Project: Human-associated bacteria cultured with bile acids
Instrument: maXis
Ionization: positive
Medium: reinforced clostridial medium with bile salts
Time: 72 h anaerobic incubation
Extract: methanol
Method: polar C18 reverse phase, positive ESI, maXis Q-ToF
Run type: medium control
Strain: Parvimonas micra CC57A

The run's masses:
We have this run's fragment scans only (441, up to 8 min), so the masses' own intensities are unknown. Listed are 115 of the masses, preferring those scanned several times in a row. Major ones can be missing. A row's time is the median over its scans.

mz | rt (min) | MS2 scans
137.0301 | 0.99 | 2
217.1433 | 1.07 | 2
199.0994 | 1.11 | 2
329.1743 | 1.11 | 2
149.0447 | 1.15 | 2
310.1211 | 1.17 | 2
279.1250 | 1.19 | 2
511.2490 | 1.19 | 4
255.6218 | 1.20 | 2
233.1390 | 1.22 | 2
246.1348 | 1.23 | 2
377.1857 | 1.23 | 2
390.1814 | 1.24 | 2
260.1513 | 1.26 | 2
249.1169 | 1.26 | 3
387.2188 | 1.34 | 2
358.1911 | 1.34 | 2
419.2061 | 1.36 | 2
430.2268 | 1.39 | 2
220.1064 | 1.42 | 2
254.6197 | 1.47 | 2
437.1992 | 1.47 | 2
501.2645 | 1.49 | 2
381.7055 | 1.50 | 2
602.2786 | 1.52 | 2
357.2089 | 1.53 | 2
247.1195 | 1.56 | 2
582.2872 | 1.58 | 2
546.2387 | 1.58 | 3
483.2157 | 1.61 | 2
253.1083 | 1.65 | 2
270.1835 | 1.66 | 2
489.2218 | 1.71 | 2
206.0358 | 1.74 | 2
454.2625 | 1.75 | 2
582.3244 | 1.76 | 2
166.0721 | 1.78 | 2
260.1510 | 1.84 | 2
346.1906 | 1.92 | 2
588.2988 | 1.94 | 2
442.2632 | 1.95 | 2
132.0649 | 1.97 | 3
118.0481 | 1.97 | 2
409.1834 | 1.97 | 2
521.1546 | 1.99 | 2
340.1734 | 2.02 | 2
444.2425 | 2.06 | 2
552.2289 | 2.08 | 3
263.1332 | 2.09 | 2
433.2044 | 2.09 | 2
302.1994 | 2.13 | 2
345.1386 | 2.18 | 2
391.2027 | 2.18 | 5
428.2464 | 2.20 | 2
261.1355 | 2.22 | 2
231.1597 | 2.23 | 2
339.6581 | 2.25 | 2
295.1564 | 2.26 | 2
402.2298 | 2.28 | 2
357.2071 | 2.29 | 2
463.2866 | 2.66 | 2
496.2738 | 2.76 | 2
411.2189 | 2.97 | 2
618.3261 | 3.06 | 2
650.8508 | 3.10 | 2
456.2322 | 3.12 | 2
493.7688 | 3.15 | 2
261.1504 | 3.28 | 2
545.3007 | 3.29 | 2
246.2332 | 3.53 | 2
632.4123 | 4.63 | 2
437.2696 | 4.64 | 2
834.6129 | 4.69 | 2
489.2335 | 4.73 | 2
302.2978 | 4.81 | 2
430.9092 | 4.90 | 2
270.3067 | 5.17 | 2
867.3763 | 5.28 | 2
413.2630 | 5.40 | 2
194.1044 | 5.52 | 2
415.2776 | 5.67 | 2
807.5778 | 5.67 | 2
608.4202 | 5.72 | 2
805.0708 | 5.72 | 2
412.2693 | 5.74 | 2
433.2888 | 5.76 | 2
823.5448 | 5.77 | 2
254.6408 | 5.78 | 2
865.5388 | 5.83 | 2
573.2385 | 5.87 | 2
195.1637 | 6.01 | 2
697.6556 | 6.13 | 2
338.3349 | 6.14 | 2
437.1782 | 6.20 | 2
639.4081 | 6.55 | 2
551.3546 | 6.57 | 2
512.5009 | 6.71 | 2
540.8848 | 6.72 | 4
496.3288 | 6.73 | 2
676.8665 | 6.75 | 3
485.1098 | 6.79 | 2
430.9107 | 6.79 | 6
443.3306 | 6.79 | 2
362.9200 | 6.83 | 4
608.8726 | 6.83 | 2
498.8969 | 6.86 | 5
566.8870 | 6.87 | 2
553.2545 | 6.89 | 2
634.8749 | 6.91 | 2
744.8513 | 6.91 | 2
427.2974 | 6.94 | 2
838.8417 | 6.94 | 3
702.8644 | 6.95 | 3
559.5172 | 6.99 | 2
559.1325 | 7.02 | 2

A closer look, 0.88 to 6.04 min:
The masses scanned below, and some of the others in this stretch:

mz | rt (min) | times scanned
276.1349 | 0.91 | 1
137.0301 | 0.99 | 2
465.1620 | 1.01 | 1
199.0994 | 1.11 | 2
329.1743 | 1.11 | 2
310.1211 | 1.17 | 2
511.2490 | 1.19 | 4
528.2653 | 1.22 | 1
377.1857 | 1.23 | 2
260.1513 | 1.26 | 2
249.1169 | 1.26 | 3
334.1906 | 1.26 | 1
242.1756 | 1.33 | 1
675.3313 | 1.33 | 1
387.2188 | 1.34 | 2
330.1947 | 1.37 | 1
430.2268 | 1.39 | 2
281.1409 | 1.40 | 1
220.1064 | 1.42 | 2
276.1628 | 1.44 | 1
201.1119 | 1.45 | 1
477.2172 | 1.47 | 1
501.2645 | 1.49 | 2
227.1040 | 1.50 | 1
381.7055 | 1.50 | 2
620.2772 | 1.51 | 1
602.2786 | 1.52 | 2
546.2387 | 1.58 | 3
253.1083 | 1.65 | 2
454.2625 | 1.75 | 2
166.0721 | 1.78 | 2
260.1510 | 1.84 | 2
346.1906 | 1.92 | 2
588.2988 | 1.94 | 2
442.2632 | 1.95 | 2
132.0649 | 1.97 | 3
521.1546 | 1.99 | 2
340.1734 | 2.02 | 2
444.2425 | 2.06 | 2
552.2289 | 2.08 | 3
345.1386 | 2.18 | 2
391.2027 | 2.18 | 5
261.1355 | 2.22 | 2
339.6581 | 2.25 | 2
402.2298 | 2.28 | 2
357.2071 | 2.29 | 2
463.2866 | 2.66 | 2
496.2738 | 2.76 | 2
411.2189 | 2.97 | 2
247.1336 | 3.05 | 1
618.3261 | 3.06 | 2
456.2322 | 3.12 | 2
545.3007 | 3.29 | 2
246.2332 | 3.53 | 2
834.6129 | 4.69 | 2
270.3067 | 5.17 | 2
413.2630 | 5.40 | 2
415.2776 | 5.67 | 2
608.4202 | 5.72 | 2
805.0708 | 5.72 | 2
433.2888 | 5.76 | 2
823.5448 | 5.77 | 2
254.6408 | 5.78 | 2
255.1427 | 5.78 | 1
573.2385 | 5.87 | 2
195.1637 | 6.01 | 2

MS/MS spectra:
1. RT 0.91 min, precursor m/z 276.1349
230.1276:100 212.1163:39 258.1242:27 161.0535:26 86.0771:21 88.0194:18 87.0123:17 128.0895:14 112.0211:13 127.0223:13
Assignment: Formula candidates: C14H18N3O3+, score 0.40. Neutral losses: H2O to 258.1242.

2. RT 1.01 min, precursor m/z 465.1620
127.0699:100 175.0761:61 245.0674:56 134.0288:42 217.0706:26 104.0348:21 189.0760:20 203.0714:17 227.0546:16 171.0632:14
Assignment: Tentative composition C17H29N4O9S+. This scan alone may not settle the call. Confidence 0.59.
Peak assignments: 104.0348: C3H6NO3+; 171.0632: C6H9N3O3+•; 175.0761: C11H11O2+; 203.0714: C12H11O3+; 217.0706: C9H13O6+; 227.0546: C10H11O6+; 245.0674: C11H9N4O3+
Structure candidates for C17H28N4O9S [M+H]+, most likely first: CSCCC(NC(=O)C(C)N)C(=O)NC(CCC(=O)O)C(=O)NC(CC(=O)O)C(=O)O (in silico) (0.12); something else (0.88)

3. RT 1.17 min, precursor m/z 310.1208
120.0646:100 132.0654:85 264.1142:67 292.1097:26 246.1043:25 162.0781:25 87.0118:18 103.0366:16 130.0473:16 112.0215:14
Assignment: Neutral losses: H2O to 292.1097, CH2O2 to 264.1142, CH2O2 + H2O to 246.1043. By mass alone: 132.0654 C5H10NO3+, 120.0646 C4H10NO3+.

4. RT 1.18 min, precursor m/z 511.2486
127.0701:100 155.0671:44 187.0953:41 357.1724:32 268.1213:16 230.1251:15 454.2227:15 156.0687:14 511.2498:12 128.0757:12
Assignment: Ion C22H35N6O8+, likely [M+H]+ of C22H34N6O8; structure open. This scan alone may not settle the call. Confidence 0.72.
Peak assignments: 230.1251: C8H16N5O3+; 268.1213: C16H16N2O2+•; 357.1724: C10H25N6O8+ (loss of C12H10); 511.2498: C22H35N6O8+ precursor
Structure candidates for C22H34N6O8 [M+H]+, most likely first: CC(NC(=O)C1CCCN1C(=O)CNC(=O)C1CC(O)CN1C(=O)C1CCCN1C(=O)CN)C(=O)O (0.40); something else (0.60)

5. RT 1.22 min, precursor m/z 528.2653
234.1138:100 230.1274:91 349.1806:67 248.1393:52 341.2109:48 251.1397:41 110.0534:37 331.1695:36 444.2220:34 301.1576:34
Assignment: Ion C23H38N5O9+, likely [M+H]+ of C23H37N5O9; structure open. This scan alone may not settle the call. Confidence 0.73.
Peak assignments: 230.1274: C13H16N3O+; 234.1138: C13H16NO3+; 248.1393: C13H18N3O2+; 251.1397: C13H19N2O3+
Structure candidates for C23H37N5O9 [M+H]+, most likely first: CC(C)CC(NCC(=O)C(O)C(O)C(O)CO)C(=O)NC(Cc1cnc[nH]1)C(=O)N1CCCC1C(=O)O (in silico) (0.12); something else (0.88)

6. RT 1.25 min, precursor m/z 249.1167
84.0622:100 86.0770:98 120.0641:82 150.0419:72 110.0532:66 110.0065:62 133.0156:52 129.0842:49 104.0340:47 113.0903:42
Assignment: Unknown.

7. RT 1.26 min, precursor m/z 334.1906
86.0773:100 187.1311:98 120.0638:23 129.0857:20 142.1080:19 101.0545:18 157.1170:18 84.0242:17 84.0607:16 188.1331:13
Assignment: By mass alone: 142.1080 C5H12N5+.

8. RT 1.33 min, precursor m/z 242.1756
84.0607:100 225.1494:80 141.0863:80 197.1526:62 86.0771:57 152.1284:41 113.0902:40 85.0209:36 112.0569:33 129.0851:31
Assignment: Tentative composition C13H24NO3+. Much of the strong signal is not assigned to this ion.

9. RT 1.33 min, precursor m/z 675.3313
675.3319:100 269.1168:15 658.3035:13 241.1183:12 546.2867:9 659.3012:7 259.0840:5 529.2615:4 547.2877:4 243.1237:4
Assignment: Ion C27H47N8O12+, likely [M+H]+ of C27H46N8O12; structure open. This scan alone may not settle the call. Confidence 0.77.
Peak assignments: 269.1168: C17H17O3+; 546.2867: C22H40N7O9+ (loss of C5H7NO3); 658.3035: C27H44N7O12+ (loss of NH3); 659.3012: C26H43N8O12+ (loss of CH4); 675.3319: C27H47N8O12+ precursor
Structure candidates for C27H46N8O12 [M+H]+, most likely first: CC(C)CC(NC(=O)C(CCC(=O)O)NC(=O)C(N)CCCN=C(N)N)C(=O)NC(CCC(=O)O)C(=O)NC(CCC(=O)O)C(=O)O (0.12); CCC(C)C(NC(=O)C(CCC(=O)O)NC(=O)C(N)CCCNC(=N)N)C(=O)NC(CCC(=O)O)C(=O)NC(CCC(=O)O)C(=O)O (in silico) (0.03); something else (0.85)

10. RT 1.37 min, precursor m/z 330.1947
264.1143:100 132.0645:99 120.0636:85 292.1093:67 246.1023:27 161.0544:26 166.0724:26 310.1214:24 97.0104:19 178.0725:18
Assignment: Unassigned.

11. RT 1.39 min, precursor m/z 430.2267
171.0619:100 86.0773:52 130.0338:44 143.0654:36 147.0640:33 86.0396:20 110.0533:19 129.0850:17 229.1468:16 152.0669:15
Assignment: Tentative composition C18H32N5O7+. This scan alone may not settle the call.

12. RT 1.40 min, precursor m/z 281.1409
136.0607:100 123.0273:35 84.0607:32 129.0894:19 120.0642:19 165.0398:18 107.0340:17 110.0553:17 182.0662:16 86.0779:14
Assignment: Unassigned.

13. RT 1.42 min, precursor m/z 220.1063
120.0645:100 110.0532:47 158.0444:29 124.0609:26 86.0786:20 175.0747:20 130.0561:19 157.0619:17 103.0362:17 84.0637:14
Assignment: No confident match or formula.

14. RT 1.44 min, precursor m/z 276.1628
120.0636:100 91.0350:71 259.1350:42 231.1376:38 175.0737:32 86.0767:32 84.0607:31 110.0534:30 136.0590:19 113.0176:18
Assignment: Neutral losses: NH3 to 259.1350.

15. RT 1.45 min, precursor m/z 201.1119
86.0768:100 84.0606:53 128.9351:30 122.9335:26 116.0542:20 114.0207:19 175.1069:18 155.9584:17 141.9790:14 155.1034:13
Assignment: Tentative composition C10H17O4+. Much of the strong signal is not assigned to this ion.

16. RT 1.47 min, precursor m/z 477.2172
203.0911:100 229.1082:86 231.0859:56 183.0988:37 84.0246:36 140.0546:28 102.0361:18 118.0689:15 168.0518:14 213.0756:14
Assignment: Ion C19H33N4O10+, likely [M+H]+ of C19H32N4O10; structure open. This scan alone may not settle the call. Confidence 0.77.
Peak assignments: 140.0546: C3H10NO5+; 203.0911: C9H15O5+; 213.0756: C10H13O5+; 231.0859: C10H15O6+

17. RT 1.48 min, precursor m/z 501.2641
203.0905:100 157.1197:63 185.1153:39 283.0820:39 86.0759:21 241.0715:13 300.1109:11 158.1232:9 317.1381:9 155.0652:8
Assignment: Tentative composition C21H37N6O8+. This scan alone may not settle the call. Confidence 0.61.
Peak assignments: 185.1153: C6H13N6O+; 203.0905: C9H15O5+; 283.0820: C13H15O7+
Structure candidates for C21H36N6O8 [M+H]+, most likely first: CC(C)CC(NC(=O)C(C)N)C(=O)NC(CC(N)=O)C(=O)NC(CO)C(=O)N1CCCC1C(=O)O (0.08); CCC(C)C(N)C(=O)NC(C)C(=O)NCC(=O)NCC(=O)N1CCCC1C(=O)NC(CO)C(=O)O (0.05); something else (0.87)

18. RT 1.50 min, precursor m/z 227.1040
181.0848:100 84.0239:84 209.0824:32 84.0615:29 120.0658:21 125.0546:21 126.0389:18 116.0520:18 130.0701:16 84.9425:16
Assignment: Tentative composition C10H15N2O4+. This scan alone may not settle the call. Much of the strong signal is not assigned to this ion.

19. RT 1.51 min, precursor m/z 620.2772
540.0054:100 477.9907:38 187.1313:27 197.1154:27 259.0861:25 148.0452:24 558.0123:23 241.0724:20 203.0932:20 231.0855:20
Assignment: The ion is C25H42N5O13+. This scan alone may not settle the call. Much of the strong signal is not assigned to this ion.

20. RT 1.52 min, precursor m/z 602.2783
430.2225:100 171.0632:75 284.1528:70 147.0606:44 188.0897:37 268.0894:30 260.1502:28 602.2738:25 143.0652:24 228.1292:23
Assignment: Ion C24H40N7O11+, likely [M+H]+ of C24H39N7O11; structure open. Confidence 0.90. Class: Carboxylic acids and derivatives. This scan alone may not settle the call.
Peak assignments: 228.1292: C5H18N5O5+; 268.0894: C6H14N5O7+; 284.1528: C17H20N2O2+•; 430.2225: C22H30N4O5+•; 602.2738: C24H40N7O11+ precursor

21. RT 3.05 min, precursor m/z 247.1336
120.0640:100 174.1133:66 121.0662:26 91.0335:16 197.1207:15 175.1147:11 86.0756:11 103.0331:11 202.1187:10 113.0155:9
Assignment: No confident match or formula.

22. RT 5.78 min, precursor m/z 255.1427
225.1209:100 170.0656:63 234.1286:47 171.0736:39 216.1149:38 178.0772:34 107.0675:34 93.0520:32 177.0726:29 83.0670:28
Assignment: No confident match or formula.

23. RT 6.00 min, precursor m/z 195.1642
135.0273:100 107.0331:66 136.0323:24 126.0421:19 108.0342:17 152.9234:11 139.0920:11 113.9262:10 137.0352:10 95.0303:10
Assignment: No confident match or formula.

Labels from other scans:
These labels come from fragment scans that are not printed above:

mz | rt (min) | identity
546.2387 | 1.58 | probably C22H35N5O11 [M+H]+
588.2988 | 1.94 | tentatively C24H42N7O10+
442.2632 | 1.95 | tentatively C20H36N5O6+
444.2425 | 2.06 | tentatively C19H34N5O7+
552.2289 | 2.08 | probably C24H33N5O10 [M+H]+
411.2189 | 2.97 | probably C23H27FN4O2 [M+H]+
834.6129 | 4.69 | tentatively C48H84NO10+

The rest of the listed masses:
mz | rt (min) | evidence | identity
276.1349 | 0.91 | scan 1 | no label
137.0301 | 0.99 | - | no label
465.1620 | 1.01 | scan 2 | tentatively C17H29N4O9S+
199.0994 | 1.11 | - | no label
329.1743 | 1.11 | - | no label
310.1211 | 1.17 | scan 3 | no label
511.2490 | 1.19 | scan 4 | probably C22H34N6O8 [M+H]+
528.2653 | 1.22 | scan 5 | probably C23H37N5O9 [M+H]+
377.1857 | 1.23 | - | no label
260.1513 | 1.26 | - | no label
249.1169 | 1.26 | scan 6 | no label
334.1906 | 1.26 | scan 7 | no label
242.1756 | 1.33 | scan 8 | tentatively C13H24NO3+ (the spectrum may be mixed)
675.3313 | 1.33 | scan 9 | probably C27H46N8O12 [M+H]+
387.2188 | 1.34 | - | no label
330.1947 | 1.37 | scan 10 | no label
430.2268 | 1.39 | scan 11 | tentatively C18H32N5O7+
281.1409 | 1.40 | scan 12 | no label
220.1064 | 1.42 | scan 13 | no label
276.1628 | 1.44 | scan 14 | no label
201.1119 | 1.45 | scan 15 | tentatively C10H17O4+ (the spectrum may be mixed)
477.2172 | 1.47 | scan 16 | probably C19H32N4O10 [M+H]+
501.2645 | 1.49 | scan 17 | tentatively C21H37N6O8+
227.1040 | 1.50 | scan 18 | tentatively C10H15N2O4+ (the spectrum may be mixed)
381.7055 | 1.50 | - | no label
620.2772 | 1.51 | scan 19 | probably C25H42N5O13+ (the spectrum may be mixed)
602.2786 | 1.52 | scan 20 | probably C24H39N7O11 [M+H]+
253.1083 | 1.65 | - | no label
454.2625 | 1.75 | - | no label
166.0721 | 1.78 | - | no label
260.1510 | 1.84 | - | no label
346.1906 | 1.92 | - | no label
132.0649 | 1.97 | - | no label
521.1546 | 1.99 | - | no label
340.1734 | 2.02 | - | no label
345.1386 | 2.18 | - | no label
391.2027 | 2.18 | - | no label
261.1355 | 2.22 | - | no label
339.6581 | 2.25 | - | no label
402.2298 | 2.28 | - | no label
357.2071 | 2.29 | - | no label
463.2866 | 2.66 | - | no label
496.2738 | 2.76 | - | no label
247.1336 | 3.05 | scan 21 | no label
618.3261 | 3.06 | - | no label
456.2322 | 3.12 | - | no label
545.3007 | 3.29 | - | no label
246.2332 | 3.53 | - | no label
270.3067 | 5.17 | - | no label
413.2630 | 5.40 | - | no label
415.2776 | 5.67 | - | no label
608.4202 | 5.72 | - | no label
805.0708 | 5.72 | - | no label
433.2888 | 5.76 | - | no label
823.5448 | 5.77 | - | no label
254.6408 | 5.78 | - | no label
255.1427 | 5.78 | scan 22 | no label
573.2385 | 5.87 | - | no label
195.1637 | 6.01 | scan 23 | no label